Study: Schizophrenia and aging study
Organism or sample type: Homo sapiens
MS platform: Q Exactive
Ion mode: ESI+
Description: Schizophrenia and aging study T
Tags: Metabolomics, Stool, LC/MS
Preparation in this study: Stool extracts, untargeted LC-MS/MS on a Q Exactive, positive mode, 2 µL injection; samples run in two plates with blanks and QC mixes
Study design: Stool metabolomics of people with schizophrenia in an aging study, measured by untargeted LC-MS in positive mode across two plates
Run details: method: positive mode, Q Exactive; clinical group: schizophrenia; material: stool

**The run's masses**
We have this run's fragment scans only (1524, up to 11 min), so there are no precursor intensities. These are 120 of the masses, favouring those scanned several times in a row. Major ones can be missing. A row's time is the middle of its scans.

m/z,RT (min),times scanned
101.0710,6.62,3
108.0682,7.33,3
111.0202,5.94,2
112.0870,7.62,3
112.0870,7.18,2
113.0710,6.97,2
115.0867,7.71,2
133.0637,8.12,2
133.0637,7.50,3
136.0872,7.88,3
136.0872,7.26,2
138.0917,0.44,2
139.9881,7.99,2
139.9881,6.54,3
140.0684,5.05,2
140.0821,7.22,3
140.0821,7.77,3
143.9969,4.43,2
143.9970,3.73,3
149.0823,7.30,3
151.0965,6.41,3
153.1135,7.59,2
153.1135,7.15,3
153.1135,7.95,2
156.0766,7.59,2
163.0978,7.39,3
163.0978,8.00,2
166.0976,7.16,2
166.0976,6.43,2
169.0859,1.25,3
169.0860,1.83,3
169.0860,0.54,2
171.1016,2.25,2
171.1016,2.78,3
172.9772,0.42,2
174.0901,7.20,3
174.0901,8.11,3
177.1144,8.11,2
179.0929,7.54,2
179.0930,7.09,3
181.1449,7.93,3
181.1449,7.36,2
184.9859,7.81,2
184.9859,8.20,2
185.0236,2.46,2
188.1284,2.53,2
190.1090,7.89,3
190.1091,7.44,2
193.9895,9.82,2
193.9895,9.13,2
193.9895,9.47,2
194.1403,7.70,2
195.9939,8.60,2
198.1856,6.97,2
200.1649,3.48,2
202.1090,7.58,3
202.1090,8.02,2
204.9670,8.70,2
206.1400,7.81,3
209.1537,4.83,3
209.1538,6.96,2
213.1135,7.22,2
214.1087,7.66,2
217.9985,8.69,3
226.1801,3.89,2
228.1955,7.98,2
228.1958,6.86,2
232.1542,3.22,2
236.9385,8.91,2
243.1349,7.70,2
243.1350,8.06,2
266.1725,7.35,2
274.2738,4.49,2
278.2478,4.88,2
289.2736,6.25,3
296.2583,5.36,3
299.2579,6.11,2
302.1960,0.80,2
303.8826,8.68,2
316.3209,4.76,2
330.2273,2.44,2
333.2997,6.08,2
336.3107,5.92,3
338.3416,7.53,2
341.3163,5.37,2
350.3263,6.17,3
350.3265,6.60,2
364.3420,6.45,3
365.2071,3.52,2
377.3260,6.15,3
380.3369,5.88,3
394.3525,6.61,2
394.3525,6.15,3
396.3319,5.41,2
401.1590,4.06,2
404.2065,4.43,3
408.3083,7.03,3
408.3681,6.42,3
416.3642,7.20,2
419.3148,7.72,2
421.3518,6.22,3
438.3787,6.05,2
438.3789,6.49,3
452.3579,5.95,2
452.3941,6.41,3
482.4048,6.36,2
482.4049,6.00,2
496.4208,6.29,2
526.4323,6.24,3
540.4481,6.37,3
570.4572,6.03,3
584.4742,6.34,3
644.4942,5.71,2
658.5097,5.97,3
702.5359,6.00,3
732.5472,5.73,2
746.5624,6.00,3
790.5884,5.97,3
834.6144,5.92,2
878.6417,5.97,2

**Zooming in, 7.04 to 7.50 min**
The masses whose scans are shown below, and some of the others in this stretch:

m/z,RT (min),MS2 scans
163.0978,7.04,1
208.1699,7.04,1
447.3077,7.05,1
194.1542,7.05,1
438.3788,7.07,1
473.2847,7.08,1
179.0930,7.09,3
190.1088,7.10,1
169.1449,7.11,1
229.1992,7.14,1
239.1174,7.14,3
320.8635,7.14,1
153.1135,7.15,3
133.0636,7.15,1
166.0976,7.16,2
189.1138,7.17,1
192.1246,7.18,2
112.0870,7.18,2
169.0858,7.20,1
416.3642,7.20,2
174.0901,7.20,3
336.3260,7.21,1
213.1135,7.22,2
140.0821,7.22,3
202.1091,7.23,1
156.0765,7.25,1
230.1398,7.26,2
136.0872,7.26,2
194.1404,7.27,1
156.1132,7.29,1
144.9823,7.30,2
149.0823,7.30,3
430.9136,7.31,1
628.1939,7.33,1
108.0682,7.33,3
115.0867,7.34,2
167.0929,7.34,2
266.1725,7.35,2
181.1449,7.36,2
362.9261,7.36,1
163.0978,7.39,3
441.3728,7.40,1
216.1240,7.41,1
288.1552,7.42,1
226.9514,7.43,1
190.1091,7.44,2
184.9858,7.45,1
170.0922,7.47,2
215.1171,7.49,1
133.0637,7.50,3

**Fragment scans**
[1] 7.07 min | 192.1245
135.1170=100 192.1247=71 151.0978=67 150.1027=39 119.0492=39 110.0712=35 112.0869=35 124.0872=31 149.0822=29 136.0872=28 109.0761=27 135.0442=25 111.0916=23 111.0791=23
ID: Ion formula probably C9H14N5+. Estimated probability 0.88.
Peak assignments:
  109.0761 = C6H9N2+ loss of C3H5N3
  110.0712 = C5H8N3+ loss of C4H6N2
  111.0916 = C6H11N2+ loss of C3H3N3
  112.0869 = C5H10N3+ loss of C4H4N2
  124.0872 = C6H10N3+ loss of C3H4N2
  136.0872 = C7H10N3+ loss of C2H4N2
  149.0822 = C7H9N4+ loss of C2H5N
  150.1027 = C8H12N3+ loss of CH2N2
  151.0978 = C7H11N4+ loss of C2H3N
  192.1247 = C9H14N5+ precursor

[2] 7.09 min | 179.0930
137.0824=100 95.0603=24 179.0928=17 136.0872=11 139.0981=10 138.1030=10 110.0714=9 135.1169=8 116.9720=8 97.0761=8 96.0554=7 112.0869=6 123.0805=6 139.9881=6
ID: Likely formula C8H10N4O ([M+H]+, ion C8H11N4O+). Estimated probability 0.83.
Peak assignments:
  95.0603 = C5H7N2+ loss of C3H4N2O
  96.0554 = C4H6N3+ loss of C4H5NO
  97.0761 = C5H9N2+ loss of C3H2N2O
  110.0714 = C5H8N3+ loss of C3H3NO
  112.0869 = C5H10N3+ loss of C3HNO
  136.0872 = C7H10N3+ loss of HNCO
  137.0824 = C6H9N4+ loss of C2H2O
  179.0928 = C8H11N4O+ precursor

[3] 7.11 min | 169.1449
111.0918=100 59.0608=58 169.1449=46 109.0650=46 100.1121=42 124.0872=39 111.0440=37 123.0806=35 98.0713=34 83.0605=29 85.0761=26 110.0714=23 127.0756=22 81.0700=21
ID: Likely formula C8H16N4 ([M+H]+, ion C8H17N4+). Estimated probability 0.81.
Peak assignments:
  59.0608 = C2H7N2+ loss of C6H10N2
  81.0700 = C6H9+ loss of C2H8N4
  83.0605 = C4H7N2+ loss of C4H10N2
  85.0761 = C4H9N2+ loss of C4H8N2
  98.0713 = C4H8N3+ loss of C4H9N
  100.1121 = C6H14N+ loss of C2H3N3
  110.0714 = C5H8N3+ loss of C3H9N
  111.0918 = C6H11N2+ loss of C2H6N2
  124.0872 = C6H10N3+ loss of C2H7N
  169.1449 = C8H17N4+ precursor

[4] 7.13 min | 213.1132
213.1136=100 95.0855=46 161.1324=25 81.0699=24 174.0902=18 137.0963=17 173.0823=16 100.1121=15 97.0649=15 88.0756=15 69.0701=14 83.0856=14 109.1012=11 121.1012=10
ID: Precursor loses C5H8O4 to 81.0699. Small ions: 173.0823 C9H9N4+, 137.0963 C9H13O+, 121.1012 C9H13+, 109.1012 C8H13+, 97.0649 C6H9O+, 95.0855 C7H11+, 88.0756 C4H10NO+, 83.0856 C6H11+, 81.0699 C6H9+, 69.0701 C5H9+.

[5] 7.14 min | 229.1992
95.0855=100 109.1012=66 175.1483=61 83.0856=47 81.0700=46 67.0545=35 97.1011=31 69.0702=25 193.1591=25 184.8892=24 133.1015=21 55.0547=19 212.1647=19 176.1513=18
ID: Likely formula C13H25NO2 ([M+H]+, ion C13H26NO2+). What was isolated is the M+1 isotope of that ion. Estimated probability 0.80.

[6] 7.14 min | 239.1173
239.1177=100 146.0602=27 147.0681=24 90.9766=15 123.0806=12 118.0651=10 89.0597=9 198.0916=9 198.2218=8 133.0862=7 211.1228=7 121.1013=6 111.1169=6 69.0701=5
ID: Ion formula probably C15H15N2O+. This scan alone may not settle the call. Estimated probability 0.70.
Peak assignments:
  69.0701 = C5H9+ loss of C10H6N2O
  118.0651 = C8H8N+ loss of C7H7NO
  123.0806 = C8H11O+ loss of C7H4N2
  146.0602 = C9H8NO+ loss of C6H7N
  147.0681 = C9H9NO+•
  198.0916 = C13H12NO+ loss of C2H3N
  211.1228 = C14H15N2+ loss of CO
  239.1177 = C15H15N2O+ precursor

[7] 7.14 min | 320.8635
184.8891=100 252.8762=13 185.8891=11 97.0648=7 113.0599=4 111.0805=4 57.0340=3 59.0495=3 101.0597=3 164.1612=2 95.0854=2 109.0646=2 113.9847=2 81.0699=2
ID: Likely inorganic or metal-containing ion. Estimated probability 0.80.

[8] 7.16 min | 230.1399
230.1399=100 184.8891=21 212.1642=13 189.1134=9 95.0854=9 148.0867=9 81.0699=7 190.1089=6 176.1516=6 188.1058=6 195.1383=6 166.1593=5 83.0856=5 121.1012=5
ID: Ion formula probably C12H16N5+. The call may need more than this one scan.

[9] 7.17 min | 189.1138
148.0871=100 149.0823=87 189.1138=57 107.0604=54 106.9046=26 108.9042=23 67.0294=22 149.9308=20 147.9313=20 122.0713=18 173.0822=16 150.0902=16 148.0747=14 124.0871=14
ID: Ion formula probably C10H13N4+. Estimated probability 0.69.
Peak assignments:
  67.0294 = C3H3N2+ loss of C7H10N2
  107.0604 = C6H7N2+ loss of C4H6N2
  122.0713 = C6H8N3+ loss of C4H5N
  124.0871 = C6H10N3+ loss of C4H3N
  148.0747 = C7H8N4+•
  148.0871 = C8H10N3+ loss of C2H3N
  149.0823 = C7H9N4+ loss of C3H4
  150.0902 = C7H10N4+•
  173.0822 = C9H9N4+ loss of CH4
  189.1138 = C10H13N4+ precursor

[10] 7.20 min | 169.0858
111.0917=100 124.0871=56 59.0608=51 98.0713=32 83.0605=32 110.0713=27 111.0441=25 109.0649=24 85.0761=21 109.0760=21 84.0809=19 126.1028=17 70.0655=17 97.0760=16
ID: Precursor loses C2H4O2 to 109.0649. Small ions: 124.0871 C6H10N3+, 111.0917 C6H11N2+, 111.0441 C6H7O2+, 110.0713 C5H8N3+, 109.0760 C6H9N2+, 109.0649 C7H9O+, 98.0713 C4H8N3+, 97.0760 C5H9N2+, 59.0608 C2H7N2+. Possible markers: 110.0713 (histidine immonium).

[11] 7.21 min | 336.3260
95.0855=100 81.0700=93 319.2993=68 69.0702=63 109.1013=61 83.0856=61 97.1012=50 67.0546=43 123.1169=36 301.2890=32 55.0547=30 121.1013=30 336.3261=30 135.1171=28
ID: A weak lead: FA 22:2 amide, C22H41NO, [M+H]+. Estimated probability 0.92.
Peak assignments:
  55.0547 = C4H7+
  67.0546 = C5H7+
  69.0702 = C5H9+
  81.0700 = C6H9+
  83.0856 = C6H11+
  95.0855 = C7H11+
  97.1012 = C7H13+
  109.1013 = C8H13+
  121.1013 = C9H13+
  123.1169 = C9H15+
  135.1171 = C10H15+
  301.2890 = C22H37+ loss of H2O + NH3
  319.2993 = C22H39O+ loss of NH3
  336.3261 = C22H42NO+ precursor

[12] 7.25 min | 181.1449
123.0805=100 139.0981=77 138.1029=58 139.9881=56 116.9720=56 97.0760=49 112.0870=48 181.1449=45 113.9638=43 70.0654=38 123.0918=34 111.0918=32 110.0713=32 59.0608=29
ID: Ion formula probably C9H17N4+. The call may need more than this one scan. Estimated probability 0.79.
Peak assignments:
  59.0608 = C2H7N2+ loss of C7H10N2
  70.0654 = C4H8N+ loss of C5H9N3
  97.0760 = C5H9N2+ loss of C4H8N2
  110.0713 = C5H8N3+ loss of C4H9N
  111.0918 = C6H11N2+ loss of C3H6N2
  112.0870 = C5H10N3+ loss of C4H7N
  123.0918 = C7H11N2+ loss of C2H6N2
  138.1029 = C7H12N3+ loss of C2H5N
  139.0981 = C6H11N4+ loss of C3H6
  181.1449 = C9H17N4+ precursor

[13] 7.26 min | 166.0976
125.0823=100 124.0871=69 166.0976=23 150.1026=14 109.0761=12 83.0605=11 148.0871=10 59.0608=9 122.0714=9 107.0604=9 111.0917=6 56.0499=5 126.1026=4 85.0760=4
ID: Ion formula C8H12N3O+; adduct and structure open. This scan alone may not settle the call.

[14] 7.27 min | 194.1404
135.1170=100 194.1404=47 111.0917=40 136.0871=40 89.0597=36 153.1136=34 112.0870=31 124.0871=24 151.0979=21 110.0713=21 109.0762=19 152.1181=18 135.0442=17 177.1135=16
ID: Ion formula C9H16N5+; adduct and structure open. This scan alone may not settle the call. Estimated probability 0.97.
Peak assignments:
  109.0762 = C6H9N2+ loss of C3H7N3
  110.0713 = C5H8N3+ loss of C4H8N2
  111.0917 = C6H11N2+ loss of C3H5N3
  112.0870 = C5H10N3+ loss of C4H6N2
  124.0871 = C6H10N3+ loss of C3H6N2
  136.0871 = C7H10N3+ loss of C2H6N2
  151.0979 = C7H11N4+ loss of C2H5N
  152.1181 = C8H14N3+ loss of CH2N2
  153.1136 = C7H13N4+ loss of C2H3N
  194.1404 = C9H16N5+ precursor

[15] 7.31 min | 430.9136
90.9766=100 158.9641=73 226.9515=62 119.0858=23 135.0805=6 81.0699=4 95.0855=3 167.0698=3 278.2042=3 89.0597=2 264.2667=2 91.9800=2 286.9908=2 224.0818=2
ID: Likely salt cluster ion. Estimated probability 0.84.

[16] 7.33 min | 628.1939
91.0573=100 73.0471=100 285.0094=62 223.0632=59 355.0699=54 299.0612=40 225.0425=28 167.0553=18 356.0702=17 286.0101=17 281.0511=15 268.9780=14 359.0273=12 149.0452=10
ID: No confident match or formula.

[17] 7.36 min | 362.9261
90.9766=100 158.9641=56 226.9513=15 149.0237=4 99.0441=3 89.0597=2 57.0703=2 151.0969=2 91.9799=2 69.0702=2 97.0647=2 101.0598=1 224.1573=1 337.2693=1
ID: Likely salt cluster ion. Estimated probability 0.94.

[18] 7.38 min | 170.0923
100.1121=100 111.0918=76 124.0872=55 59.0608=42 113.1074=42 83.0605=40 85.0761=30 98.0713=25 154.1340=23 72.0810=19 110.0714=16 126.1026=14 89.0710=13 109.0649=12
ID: Likely formula C7H11N3O2 ([M+H]+, ion C7H12N3O2+). Estimated probability 0.79.
Candidates, with the chance of each:
  1-Methyl-L-histidine, Cn1cnc(CC(N)C(=O)O)c1 as [M+H]+ (6%)
  3-methylhistidine, C[n+]1c[nH]cc1CC(N)C(=O)O as [M+H]+ (6%)
  2-(1H-imidazol-5-ylmethylamino)propanoic acid, CC(NCc1cnc[nH]1)C(=O)O as [M+H]+ (4%)
  none of these (84%)
Peak assignments:
  59.0608 = C2H7N2+ loss of C5H5NO2
  72.0810 = C4H10N+ loss of C3H2N2O2
  83.0605 = C4H7N2+ loss of C3H5NO2
  85.0761 = C4H9N2+ loss of C3H3NO2
  89.0710 = C3H9N2O+ loss of C4H3NO
  98.0713 = C4H8N3+ loss of C3H4O2
  110.0714 = C5H8N3+ loss of C2H4O2
  111.0918 = C6H11N2+ loss of CHNO2
  124.0872 = C6H10N3+ loss of CH2O2
  126.1026 = C6H12N3+ loss of CO2

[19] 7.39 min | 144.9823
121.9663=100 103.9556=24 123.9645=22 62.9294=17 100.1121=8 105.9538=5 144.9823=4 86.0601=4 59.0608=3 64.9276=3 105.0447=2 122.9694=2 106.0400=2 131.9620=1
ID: Likely inorganic or metal-containing ion. Estimated probability 0.80.

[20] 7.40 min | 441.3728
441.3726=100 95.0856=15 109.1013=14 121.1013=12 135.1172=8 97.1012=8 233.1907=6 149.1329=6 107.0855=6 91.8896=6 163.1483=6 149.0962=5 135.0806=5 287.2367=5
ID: Likely formula C30H48O2 ([M+H]+, ion C30H49O2+). Estimated probability 0.84.
Candidates for C30H48O2 [M+H]+, with the chance of each:
  11-oxo-beta-amyrin, CC1(C)CCC2(C)CCC3(C)C(=CC(=O)C4C5(C)CCC(O)C(C)(C)C5CCC43C)C2C1 (18%)
  11-oxo-alpha-amyrin, CC1CCC2(C)CCC3(C)C(=CC(=O)C4C5(C)CCC(O)C(C)(C)C5CCC43C)C2C1C (11%)
  none of these (71%)
Peak assignments:
  95.0856 = C7H11+
  97.1012 = C7H13+
  107.0855 = C8H11+
  109.1013 = C8H13+
  121.1013 = C9H13+
  135.0806 = C9H11O+
  135.1172 = C10H15+
  149.0962 = C10H13O+
  149.1329 = C11H17+
  163.1483 = C12H19+
  233.1907 = C16H25O+
  287.2367 = C20H31O+ loss of C10H18O
  441.3726 = C30H49O2+ precursor

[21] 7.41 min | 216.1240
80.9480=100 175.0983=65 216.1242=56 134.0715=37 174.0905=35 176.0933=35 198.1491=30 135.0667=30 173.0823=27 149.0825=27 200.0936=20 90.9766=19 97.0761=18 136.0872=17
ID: Ion formula probably C11H14N5+. The call may need more than this one scan. Estimated probability 0.64.
Peak assignments:
  97.0761 = C5H9N2+ loss of C6H5N3
  134.0715 = C7H8N3+ loss of C4H6N2
  135.0667 = C6H7N4+ loss of C5H7N
  136.0872 = C7H10N3+ loss of C4H4N2
  149.0825 = C7H9N4+ loss of C4H5N
  173.0823 = C9H9N4+ loss of C2H5N
  174.0905 = C9H10N4+•
  175.0983 = C9H11N4+ loss of C2H3N
  176.0933 = C8H10N5+ loss of C3H4
  200.0936 = C10H10N5+ loss of CH4
  216.1242 = C11H14N5+ precursor

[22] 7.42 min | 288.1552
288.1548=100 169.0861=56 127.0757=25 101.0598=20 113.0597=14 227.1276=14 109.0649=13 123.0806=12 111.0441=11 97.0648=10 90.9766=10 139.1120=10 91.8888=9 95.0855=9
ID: Ion formula probably C12H22N3O5+. Estimated probability 0.60.
Peak assignments:
  95.0855 = C7H11+ loss of C5H11N3O5
  97.0648 = C6H9O+ loss of C6H13N3O4
  101.0598 = C5H9O2+ loss of C7H13N3O3
  109.0649 = C7H9O+ loss of C5H13N3O4
  111.0441 = C6H7O2+ loss of C6H15N3O3
  113.0597 = C6H9O2+ loss of C6H13N3O3
  123.0806 = C8H11O+ loss of C4H11N3O4
  127.0757 = C7H11O2+ loss of C5H11N3O3
  139.1120 = C9H15O+ loss of C3H7N3O4
  169.0861 = C9H13O3+ loss of C3H9N3O2
  288.1548 = C12H22N3O5+ precursor

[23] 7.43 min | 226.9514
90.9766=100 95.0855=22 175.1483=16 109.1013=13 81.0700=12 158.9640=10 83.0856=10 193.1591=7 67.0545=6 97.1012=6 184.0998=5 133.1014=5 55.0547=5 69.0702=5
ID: Likely salt cluster ion. Estimated probability 0.95.

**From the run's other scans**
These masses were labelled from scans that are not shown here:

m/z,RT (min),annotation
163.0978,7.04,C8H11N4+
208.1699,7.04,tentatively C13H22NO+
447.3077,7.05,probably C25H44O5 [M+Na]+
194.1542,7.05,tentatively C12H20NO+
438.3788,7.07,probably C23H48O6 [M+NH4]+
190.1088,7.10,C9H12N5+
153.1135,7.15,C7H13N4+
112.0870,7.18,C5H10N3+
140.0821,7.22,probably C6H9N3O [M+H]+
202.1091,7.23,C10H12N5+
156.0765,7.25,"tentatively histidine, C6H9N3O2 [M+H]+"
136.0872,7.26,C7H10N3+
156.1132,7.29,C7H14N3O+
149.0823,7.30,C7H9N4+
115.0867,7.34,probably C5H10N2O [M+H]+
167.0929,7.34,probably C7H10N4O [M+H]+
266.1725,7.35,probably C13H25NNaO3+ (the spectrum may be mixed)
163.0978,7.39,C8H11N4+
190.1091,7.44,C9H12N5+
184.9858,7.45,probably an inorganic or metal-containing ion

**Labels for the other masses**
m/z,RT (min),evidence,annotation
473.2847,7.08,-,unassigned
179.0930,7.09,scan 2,probably C8H10N4O [M+H]+
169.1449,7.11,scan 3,probably C8H16N4 [M+H]+
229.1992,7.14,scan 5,perhaps an isotope peak of C13H26NO2+
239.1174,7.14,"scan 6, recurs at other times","tentatively C15H15N2O+ (perhaps background, or a peak's tail)"
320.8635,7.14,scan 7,probably an inorganic or metal-containing ion
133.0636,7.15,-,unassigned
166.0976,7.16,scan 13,probably C8H12N3O+
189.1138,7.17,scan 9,tentatively C10H13N4+
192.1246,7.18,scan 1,tentatively C9H14N5+
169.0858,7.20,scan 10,unassigned
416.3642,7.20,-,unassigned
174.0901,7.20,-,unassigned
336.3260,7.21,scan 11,"tentatively FA 22:2 amide, C22H41NO [M+H]+, usually a lab contaminant"
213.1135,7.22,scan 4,unassigned
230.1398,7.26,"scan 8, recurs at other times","tentatively C12H16N5+ (perhaps background, or a peak's tail)"
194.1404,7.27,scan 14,probably C9H16N5+
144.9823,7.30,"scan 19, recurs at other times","probably an inorganic or metal-containing ion (perhaps background, or a peak's tail)"
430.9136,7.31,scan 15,probably a salt cluster ion
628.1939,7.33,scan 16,unassigned
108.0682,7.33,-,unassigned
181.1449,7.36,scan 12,tentatively C9H17N4+
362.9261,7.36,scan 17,probably a salt cluster ion
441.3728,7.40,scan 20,probably C30H48O2 [M+H]+
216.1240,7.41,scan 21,tentatively C11H14N5+
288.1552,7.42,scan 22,tentatively C12H22N3O5+
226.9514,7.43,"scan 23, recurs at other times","probably a salt cluster ion (perhaps background, or a peak's tail)"
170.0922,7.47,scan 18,probably C7H11N3O2 [M+H]+
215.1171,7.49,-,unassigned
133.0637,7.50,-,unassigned